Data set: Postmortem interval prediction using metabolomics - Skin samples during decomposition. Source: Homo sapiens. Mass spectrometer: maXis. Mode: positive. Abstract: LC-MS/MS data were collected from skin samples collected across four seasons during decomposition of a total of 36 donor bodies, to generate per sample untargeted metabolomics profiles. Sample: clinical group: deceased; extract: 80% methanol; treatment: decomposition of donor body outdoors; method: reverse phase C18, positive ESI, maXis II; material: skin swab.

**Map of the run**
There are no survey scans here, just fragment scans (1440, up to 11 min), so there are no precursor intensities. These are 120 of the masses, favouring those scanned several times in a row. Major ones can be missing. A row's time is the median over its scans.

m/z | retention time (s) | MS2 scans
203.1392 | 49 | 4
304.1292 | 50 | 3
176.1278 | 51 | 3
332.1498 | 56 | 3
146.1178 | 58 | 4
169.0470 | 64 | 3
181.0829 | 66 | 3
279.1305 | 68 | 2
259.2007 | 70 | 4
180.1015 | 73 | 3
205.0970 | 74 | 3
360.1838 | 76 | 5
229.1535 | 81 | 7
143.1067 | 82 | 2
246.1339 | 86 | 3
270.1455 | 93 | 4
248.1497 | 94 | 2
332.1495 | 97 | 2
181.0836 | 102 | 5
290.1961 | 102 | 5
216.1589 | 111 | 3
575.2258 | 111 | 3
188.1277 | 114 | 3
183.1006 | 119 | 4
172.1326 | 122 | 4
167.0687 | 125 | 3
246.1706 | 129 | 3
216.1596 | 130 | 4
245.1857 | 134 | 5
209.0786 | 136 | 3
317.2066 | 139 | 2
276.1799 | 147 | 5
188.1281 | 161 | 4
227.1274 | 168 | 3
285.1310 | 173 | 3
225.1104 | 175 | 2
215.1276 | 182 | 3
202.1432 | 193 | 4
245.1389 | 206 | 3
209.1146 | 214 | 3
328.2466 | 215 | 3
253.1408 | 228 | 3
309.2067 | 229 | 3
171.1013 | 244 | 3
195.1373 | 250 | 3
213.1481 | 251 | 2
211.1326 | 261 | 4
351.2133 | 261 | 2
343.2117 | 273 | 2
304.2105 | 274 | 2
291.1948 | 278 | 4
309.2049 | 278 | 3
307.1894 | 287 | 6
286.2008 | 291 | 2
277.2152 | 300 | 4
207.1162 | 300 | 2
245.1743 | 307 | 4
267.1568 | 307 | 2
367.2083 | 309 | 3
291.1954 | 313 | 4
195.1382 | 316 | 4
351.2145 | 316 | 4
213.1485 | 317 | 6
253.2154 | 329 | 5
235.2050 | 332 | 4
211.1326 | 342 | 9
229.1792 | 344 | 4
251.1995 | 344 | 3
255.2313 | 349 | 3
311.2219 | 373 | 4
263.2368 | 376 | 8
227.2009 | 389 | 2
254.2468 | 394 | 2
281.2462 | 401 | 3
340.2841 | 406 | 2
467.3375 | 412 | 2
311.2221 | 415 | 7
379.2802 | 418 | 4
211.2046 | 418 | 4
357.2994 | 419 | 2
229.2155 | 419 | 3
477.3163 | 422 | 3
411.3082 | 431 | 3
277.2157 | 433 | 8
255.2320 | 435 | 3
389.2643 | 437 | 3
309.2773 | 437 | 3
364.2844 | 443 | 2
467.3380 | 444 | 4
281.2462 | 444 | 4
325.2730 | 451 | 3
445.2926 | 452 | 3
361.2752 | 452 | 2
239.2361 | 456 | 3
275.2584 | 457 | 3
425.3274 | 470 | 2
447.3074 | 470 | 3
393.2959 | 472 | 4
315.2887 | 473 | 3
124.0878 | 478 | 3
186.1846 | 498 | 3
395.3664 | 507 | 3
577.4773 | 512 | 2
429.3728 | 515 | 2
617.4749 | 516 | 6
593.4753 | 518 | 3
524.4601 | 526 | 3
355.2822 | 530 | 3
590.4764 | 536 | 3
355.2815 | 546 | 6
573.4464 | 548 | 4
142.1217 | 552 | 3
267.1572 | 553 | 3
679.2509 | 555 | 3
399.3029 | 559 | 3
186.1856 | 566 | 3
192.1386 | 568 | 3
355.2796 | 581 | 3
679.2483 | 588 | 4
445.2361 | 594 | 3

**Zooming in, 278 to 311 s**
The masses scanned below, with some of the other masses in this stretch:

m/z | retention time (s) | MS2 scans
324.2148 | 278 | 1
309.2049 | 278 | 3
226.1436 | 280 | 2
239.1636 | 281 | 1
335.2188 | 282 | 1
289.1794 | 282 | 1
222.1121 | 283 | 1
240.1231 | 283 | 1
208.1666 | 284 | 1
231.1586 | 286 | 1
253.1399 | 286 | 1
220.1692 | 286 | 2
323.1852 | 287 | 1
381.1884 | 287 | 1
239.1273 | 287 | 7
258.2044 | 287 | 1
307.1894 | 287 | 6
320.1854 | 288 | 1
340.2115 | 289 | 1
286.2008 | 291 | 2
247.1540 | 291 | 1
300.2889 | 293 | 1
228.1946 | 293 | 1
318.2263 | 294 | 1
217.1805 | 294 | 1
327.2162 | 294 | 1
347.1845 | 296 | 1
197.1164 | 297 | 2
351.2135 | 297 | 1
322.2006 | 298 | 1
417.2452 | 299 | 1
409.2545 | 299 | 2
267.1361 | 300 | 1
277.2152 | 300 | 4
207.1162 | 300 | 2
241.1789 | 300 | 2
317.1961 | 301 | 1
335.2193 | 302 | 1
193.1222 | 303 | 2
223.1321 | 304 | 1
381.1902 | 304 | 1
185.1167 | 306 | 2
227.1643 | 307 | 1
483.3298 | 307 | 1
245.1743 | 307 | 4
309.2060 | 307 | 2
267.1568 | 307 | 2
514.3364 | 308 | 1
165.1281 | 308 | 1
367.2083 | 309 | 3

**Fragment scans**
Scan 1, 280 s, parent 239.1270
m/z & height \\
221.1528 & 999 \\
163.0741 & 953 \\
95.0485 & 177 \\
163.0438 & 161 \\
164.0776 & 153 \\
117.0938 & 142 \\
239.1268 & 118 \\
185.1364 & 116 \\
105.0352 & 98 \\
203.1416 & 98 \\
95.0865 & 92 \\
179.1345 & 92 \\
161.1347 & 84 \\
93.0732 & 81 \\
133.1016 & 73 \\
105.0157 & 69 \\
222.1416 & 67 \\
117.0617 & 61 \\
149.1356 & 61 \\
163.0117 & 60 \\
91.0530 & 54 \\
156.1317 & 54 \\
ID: Best ion formula, uncertain: C13H19O4+. This scan alone may not settle the call. Much of the strong signal is not assigned to this ion.

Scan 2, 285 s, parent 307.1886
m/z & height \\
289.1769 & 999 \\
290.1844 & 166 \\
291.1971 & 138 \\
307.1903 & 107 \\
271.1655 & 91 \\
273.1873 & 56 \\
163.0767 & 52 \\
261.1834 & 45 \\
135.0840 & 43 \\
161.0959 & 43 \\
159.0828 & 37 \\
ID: Best ion formula, uncertain: C18H27O4+. Confidence 0.57.
Peak formulas, by exact mass: 307.1903 precursor; 289.1769 C18H25O3+; 261.1834 C17H25O2+; 163.0767 C10H11O2+; 161.0959 C11H13O+

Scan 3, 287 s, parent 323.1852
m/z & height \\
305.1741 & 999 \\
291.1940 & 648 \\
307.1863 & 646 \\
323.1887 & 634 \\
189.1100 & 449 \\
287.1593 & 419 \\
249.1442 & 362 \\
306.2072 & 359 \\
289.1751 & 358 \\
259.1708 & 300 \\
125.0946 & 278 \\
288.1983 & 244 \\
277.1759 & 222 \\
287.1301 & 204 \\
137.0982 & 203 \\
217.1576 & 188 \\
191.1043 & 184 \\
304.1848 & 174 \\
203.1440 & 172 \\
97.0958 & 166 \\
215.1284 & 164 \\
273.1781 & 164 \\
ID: Best ion formula, uncertain: C18H27O5+. Much of the strong signal is not assigned to this ion.

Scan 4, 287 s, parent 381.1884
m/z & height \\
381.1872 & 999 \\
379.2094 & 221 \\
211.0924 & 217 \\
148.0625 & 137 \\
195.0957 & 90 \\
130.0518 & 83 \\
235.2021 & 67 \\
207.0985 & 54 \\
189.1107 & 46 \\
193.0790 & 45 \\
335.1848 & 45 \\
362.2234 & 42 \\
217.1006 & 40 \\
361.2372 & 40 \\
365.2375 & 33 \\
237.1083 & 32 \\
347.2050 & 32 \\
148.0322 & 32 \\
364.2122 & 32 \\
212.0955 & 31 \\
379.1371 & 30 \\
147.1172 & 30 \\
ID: Losses from the precursor: H2S to 347.2050, CH2O2 to 335.1848. Low-mass fragments fit 147.1172 C11H15+. No formula scored well. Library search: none.

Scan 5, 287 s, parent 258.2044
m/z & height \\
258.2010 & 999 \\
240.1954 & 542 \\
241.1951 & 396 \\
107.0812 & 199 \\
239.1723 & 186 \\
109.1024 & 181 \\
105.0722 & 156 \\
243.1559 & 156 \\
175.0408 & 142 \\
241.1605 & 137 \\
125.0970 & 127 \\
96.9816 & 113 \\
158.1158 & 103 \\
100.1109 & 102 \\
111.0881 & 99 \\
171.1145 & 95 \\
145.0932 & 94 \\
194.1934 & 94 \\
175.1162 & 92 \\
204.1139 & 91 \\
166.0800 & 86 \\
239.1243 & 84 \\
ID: Losses from the precursor: H2O to 240.1954. Low-mass fragments fit 100.1109 C6H14N+. No formula scored well. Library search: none.

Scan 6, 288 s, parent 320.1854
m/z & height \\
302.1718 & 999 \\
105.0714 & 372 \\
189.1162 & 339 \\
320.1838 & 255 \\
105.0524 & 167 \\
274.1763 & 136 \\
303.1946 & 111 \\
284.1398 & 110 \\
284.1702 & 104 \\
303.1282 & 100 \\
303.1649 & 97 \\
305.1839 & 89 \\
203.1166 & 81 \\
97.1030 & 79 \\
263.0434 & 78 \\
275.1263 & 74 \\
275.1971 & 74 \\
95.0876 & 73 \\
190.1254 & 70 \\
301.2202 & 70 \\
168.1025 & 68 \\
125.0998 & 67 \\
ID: C18H26NO4+; most likely C18H25NO4 as [M+H]+. No structure assigned. This scan alone may not settle the call. Confidence 0.74.
Peak formulas, by exact mass: 320.1838 precursor; 302.1718 C18H24NO3+; 275.1263 C16H19O4+; 168.1025 C9H14NO2+; 105.0714 C8H9+; 97.1030 C7H13+

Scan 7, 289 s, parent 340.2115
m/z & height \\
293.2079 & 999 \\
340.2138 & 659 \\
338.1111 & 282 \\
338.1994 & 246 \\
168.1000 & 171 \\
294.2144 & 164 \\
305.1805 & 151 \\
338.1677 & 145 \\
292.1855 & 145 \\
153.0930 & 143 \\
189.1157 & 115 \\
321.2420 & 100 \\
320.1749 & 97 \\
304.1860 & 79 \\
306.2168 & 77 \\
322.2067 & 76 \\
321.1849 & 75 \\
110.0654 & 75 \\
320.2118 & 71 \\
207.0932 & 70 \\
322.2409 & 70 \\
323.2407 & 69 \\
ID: Best ion formula, uncertain: C18H30NO5+. This spectrum alone may not be enough to confirm it. Much of the strong signal is not assigned to this ion.

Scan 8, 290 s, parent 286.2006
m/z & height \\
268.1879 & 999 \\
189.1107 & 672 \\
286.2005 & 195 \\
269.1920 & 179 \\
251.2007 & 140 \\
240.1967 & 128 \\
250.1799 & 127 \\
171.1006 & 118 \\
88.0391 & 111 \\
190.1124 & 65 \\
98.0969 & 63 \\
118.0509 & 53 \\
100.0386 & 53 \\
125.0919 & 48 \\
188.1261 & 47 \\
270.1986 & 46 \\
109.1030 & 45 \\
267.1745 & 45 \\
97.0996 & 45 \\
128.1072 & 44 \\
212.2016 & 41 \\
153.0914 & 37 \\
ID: Composition C15H28NO4+; not identified further. Confidence 1.00.
Peak formulas, by exact mass: 268.1879 C15H26NO3+; 250.1799 C15H24NO2+; 240.1967 C14H26NO2+; 212.2016 C13H26NO+; 189.1107 C9H17O4+; 188.1261 C9H18NO3+; 171.1006 C9H15O3+; 128.1072 C7H14NO+; 118.0509 C4H8NO3+; 109.1030 C8H13+; 100.0386 C4H6NO2+; 98.0969 C6H12N+; 97.0996 C7H13+; 88.0391 C3H6NO2+

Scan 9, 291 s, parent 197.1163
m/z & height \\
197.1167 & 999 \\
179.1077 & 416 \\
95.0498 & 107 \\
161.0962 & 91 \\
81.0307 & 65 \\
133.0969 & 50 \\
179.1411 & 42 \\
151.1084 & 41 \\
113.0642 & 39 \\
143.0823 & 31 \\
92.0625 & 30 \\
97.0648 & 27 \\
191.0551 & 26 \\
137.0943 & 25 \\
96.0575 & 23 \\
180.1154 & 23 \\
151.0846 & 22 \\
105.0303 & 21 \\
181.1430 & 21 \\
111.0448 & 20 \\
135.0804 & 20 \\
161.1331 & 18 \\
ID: C11H17O3+; most likely C11H16O3 as [M+H]+. No structure assigned. Confidence 0.89.
Peak formulas, by exact mass: 197.1167 precursor; 179.1077 C11H15O2+; 161.0962 C11H13O+; 135.0804 C9H11O+; 111.0448 C6H7O2+; 97.0648 C6H9O+; 95.0498 C6H7O+
Candidates for C11H16O3 [M+H]+, with the chance of each: Loliolide, CC1(C)CC(O)CC2(C)OC(=O)C=C12 (24%); CC1(C)CC(O)CC2(C)OC1=CC2=O (20%); 6-(5-oxocyclopenten-1-yl)hexanoic acid, O=C(O)CCCCCC1=CCCC1=O (4%); something else (52%)

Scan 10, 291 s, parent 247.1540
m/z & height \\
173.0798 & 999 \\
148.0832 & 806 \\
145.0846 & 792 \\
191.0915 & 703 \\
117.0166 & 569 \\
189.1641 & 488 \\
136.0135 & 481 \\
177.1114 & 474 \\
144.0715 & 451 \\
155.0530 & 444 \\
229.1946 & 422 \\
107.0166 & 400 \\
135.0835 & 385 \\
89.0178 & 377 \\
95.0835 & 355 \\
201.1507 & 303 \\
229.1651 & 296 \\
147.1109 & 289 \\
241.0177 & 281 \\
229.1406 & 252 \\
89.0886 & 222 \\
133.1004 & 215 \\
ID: Losses from the precursor: CH2O2 to 201.1507, C4H8 to 191.0915. No formula scored well. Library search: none.

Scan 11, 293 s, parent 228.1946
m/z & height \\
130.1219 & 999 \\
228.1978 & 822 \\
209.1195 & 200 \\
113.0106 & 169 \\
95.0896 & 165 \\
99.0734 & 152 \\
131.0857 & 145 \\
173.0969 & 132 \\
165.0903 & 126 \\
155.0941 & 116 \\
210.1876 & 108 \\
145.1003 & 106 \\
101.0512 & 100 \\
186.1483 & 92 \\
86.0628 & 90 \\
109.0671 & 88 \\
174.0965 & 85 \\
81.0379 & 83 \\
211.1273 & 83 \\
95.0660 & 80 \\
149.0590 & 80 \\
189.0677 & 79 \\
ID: Best ion formula, uncertain: C13H26NO2+.

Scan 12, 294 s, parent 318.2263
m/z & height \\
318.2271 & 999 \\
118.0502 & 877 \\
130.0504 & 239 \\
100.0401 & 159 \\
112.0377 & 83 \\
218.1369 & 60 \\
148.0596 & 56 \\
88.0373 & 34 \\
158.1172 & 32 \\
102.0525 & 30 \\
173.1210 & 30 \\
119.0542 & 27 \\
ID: Best ion formula, uncertain: C16H32NO5+. Confidence 0.78.
Peak formulas, by exact mass: 318.2271 precursor; 218.1369 C10H20NO4+; 148.0596 C5H10NO4+; 130.0504 C5H8NO3+; 118.0502 C4H8NO3+; 112.0377 C5H6NO2+; 100.0401 C4H6NO2+

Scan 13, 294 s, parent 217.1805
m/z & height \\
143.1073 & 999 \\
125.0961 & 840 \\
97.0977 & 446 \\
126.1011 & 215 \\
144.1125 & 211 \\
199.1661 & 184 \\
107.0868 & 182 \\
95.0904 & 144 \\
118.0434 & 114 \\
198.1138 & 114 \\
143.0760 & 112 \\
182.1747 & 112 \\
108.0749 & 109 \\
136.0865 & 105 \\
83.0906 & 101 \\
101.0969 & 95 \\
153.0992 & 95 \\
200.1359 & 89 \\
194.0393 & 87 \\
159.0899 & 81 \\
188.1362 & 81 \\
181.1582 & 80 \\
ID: Best ion formula, uncertain: C12H25O3+. Much of the strong signal is not assigned to this ion.

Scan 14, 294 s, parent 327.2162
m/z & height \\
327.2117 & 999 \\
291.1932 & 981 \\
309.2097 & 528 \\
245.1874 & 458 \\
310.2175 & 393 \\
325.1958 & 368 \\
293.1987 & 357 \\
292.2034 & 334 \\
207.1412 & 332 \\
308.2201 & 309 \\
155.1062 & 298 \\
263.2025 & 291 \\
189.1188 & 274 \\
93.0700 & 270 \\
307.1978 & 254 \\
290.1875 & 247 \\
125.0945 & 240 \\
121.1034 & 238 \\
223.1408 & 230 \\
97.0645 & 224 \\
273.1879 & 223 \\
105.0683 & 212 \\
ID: Losses from the precursor: 3 H2O to 273.1879, CH2O2 + H2O to 263.2025. Tentative formulas, best first: C18H31O5+, score 0.51. Under C18H31O5+: fragment formulas: 309.2097 C18H29O4+, 291.1932 C18H27O3+, 273.1879 C18H25O2+, 263.2025 C17H27O2+, 245.1874 C17H25O+, 155.1062 C9H15O2+, 125.0945 C8H13O+, 105.0683 C8H9+, 97.0645 C6H9O+, 93.0700 C7H9+. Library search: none.

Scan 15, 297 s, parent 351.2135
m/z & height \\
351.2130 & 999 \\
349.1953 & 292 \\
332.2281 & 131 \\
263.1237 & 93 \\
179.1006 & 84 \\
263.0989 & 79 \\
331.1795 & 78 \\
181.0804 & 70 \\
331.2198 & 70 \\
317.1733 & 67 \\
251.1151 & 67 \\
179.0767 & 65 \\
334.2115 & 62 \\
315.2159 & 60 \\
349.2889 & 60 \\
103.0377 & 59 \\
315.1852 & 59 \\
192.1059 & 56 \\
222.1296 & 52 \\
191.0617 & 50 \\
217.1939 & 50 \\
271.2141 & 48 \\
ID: Best ion formula, uncertain: C20H31O5+. This scan alone may not settle the call.

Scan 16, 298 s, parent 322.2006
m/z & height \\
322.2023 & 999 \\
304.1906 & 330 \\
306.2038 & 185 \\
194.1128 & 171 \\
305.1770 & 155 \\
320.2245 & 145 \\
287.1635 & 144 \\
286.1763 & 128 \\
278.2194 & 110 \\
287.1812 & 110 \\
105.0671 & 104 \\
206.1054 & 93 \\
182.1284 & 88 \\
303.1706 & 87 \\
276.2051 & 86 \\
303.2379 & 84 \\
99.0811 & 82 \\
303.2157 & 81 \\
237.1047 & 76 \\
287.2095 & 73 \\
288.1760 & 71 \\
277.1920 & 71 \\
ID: Best ion formula, uncertain: C18H28NO4+.

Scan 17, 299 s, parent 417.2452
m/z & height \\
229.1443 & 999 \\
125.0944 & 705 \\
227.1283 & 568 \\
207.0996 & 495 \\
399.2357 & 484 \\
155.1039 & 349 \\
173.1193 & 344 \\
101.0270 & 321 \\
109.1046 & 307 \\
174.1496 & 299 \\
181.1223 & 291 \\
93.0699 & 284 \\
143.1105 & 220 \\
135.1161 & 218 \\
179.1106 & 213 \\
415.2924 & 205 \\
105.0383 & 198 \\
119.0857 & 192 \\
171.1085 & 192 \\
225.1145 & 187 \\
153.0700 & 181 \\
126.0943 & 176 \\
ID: Losses from the precursor: H2O to 399.2357. No formula scored well. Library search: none.

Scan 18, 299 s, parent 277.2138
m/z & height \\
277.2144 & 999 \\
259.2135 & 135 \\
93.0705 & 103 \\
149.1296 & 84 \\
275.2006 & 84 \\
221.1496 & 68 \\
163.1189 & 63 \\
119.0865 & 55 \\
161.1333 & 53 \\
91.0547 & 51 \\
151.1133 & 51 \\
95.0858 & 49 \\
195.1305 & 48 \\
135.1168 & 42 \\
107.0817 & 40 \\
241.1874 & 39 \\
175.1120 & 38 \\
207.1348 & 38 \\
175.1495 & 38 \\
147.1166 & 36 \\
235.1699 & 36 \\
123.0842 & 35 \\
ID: Best ion formula, uncertain: C18H29O2+.

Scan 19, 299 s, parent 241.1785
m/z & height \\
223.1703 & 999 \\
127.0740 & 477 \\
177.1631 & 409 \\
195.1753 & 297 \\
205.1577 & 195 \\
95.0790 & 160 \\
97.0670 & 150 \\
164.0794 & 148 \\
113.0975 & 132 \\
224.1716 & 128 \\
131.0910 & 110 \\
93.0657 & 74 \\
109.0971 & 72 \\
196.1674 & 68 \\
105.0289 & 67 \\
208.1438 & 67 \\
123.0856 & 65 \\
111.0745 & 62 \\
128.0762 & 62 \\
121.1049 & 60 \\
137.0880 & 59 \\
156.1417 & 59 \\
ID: Composition C14H25O3+; not identified further. Confidence 0.93.
Peak formulas, by exact mass: 223.1703 C14H23O2+; 205.1577 C14H21O+; 195.1753 C13H23O+; 177.1631 C13H21+; 127.0740 C7H11O2+; 113.0975 C7H13O+

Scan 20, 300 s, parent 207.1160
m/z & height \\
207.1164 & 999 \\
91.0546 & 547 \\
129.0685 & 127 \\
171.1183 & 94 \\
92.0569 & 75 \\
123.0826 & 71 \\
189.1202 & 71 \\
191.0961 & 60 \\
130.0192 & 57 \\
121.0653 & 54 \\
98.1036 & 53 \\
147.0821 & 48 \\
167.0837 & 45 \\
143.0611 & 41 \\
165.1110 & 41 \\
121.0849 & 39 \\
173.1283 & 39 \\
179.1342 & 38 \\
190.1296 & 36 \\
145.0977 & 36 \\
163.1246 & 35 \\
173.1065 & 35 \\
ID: Composition C16H15+; not identified further. This scan alone may not settle the call. Confidence 0.97.
Peak formulas, by exact mass: 207.1164 precursor; 129.0685 C10H9+; 91.0546 C7H7+

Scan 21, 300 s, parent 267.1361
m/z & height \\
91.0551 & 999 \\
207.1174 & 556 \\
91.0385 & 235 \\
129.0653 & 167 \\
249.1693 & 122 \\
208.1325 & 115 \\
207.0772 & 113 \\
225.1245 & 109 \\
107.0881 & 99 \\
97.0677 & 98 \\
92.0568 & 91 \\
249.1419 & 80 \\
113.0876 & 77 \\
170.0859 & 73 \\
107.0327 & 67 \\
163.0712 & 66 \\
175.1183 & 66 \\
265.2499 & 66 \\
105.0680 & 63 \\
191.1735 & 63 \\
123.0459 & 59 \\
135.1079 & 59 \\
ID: Losses from the precursor: C2H2O to 225.1245, C2H4O2 to 207.1174. Low-mass fragments fit 91.0385 C3H7O3+. No formula scored well. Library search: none.

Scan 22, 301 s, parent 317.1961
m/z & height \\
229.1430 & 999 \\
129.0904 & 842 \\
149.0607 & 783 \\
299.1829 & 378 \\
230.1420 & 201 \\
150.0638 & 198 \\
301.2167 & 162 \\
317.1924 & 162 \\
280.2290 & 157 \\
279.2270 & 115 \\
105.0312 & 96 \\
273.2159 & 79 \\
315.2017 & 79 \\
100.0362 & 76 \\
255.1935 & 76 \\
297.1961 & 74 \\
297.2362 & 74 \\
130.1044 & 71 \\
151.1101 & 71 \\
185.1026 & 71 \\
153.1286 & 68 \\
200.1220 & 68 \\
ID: Tentative formulas, best first: C16H29O6+, score 0.85; C17H25N4O2+, score 0.13. The first would be C16H28O6 as [M+H]+. Under C16H29O6+: fragment formulas: 299.1829 C16H27O5+, 255.1935 C15H27O3+, 229.1430 C12H21O4+, 153.1286 C10H17O+, 151.1101 C10H15O+, 149.0607 C9H9O2+, 129.0904 C7H13O2+. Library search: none.

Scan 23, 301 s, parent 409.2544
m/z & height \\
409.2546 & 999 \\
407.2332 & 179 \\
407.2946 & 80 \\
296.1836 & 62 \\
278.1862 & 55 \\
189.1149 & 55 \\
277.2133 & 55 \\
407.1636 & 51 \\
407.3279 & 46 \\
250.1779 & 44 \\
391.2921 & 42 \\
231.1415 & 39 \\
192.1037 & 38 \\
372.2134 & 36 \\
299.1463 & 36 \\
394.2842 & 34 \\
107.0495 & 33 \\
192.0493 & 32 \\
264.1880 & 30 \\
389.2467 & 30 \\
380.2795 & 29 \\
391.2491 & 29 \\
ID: Losses from the precursor: HF to 389.2467, C5H8O4 to 277.2133. No formula scored well. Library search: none.

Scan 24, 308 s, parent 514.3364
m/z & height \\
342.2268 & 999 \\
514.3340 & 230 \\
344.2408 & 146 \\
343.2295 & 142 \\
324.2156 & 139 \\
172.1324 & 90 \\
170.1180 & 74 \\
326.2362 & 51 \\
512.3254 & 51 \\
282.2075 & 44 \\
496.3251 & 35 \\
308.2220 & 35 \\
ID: No formula scored well. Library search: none.

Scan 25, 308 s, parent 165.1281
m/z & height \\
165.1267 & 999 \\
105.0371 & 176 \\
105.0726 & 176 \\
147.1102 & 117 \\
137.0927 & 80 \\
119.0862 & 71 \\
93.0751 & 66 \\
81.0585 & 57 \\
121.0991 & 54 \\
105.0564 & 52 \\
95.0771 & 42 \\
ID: Losses from the precursor: C2H6O to 119.0862. Low-mass fragments fit 119.0862 C9H11+. No formula scored well. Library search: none.

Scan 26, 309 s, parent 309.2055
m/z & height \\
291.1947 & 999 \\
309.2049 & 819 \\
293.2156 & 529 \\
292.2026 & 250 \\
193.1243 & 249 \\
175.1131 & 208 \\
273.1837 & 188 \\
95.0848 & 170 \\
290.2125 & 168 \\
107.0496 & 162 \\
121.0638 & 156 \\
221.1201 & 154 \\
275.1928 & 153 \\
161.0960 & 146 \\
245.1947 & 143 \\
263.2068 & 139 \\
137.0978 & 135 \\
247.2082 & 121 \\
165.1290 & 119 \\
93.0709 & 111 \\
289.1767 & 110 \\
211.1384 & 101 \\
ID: Composition C18H29O4+; not identified further. Confidence 0.92.
Peak formulas, by exact mass: 309.2049 precursor; 291.1947 C18H27O3+; 273.1837 C18H25O2+; 247.2082 C17H27O+; 193.1243 C12H17O2+; 175.1131 C12H15O+; 165.1290 C11H17O+; 161.0960 C11H13O+; 137.0978 C9H13O+; 121.0638 C8H9O+; 107.0496 C7H7O+; 95.0848 C7H11+; 93.0709 C7H9+

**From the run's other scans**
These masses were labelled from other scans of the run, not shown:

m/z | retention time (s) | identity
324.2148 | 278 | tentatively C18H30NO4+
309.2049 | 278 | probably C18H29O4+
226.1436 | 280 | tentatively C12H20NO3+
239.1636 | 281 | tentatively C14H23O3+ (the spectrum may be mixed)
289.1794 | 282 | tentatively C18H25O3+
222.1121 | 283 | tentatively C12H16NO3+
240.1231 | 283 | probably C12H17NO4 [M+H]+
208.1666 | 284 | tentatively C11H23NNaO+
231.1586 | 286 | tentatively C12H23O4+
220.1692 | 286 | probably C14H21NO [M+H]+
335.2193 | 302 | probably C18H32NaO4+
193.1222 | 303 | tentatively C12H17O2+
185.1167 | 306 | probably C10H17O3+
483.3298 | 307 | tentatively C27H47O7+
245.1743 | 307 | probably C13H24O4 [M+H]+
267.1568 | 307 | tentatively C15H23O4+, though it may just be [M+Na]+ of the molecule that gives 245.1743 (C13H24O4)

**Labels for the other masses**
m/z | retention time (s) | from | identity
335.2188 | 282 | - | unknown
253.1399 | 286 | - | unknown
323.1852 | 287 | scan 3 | tentatively C18H27O5+ (the spectrum may be mixed)
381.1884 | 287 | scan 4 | unknown
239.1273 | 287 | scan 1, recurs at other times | tentatively C13H19O4+ (the spectrum may be mixed) (perhaps background, or a peak's tail)
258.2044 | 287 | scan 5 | unknown
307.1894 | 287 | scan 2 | tentatively C18H27O4+
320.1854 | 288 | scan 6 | probably C18H25NO4 [M+H]+
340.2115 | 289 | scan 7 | tentatively C18H30NO5+ (the spectrum may be mixed)
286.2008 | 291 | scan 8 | C15H28NO4+
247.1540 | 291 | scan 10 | unknown
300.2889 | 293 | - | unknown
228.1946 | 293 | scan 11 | tentatively C13H26NO2+
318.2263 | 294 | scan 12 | tentatively C16H32NO5+
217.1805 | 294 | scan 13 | tentatively C12H25O3+ (the spectrum may be mixed)
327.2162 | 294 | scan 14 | unknown
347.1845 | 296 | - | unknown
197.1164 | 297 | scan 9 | probably C11H16O3 [M+H]+
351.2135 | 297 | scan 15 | tentatively C20H31O5+
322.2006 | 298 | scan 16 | tentatively C18H28NO4+
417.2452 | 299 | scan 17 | unknown
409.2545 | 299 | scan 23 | unknown
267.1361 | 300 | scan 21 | unknown
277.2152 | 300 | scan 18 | tentatively C18H29O2+
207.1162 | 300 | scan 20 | probably C16H15+
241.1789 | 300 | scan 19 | C14H25O3+
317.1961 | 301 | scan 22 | unknown
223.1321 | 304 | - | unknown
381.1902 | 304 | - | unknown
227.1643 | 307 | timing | probably [M+H-H2O]+ of the molecule that gives 245.1743 (C13H24O4)
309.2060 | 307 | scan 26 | C18H29O4+
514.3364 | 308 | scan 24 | unknown
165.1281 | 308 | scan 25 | unknown
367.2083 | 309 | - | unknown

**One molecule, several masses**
- At 307 s, 2 masses probably come from one molecule, C13H24O4: 245.1743 [M+H]+ and 227.1643 [M+H-H2O]+.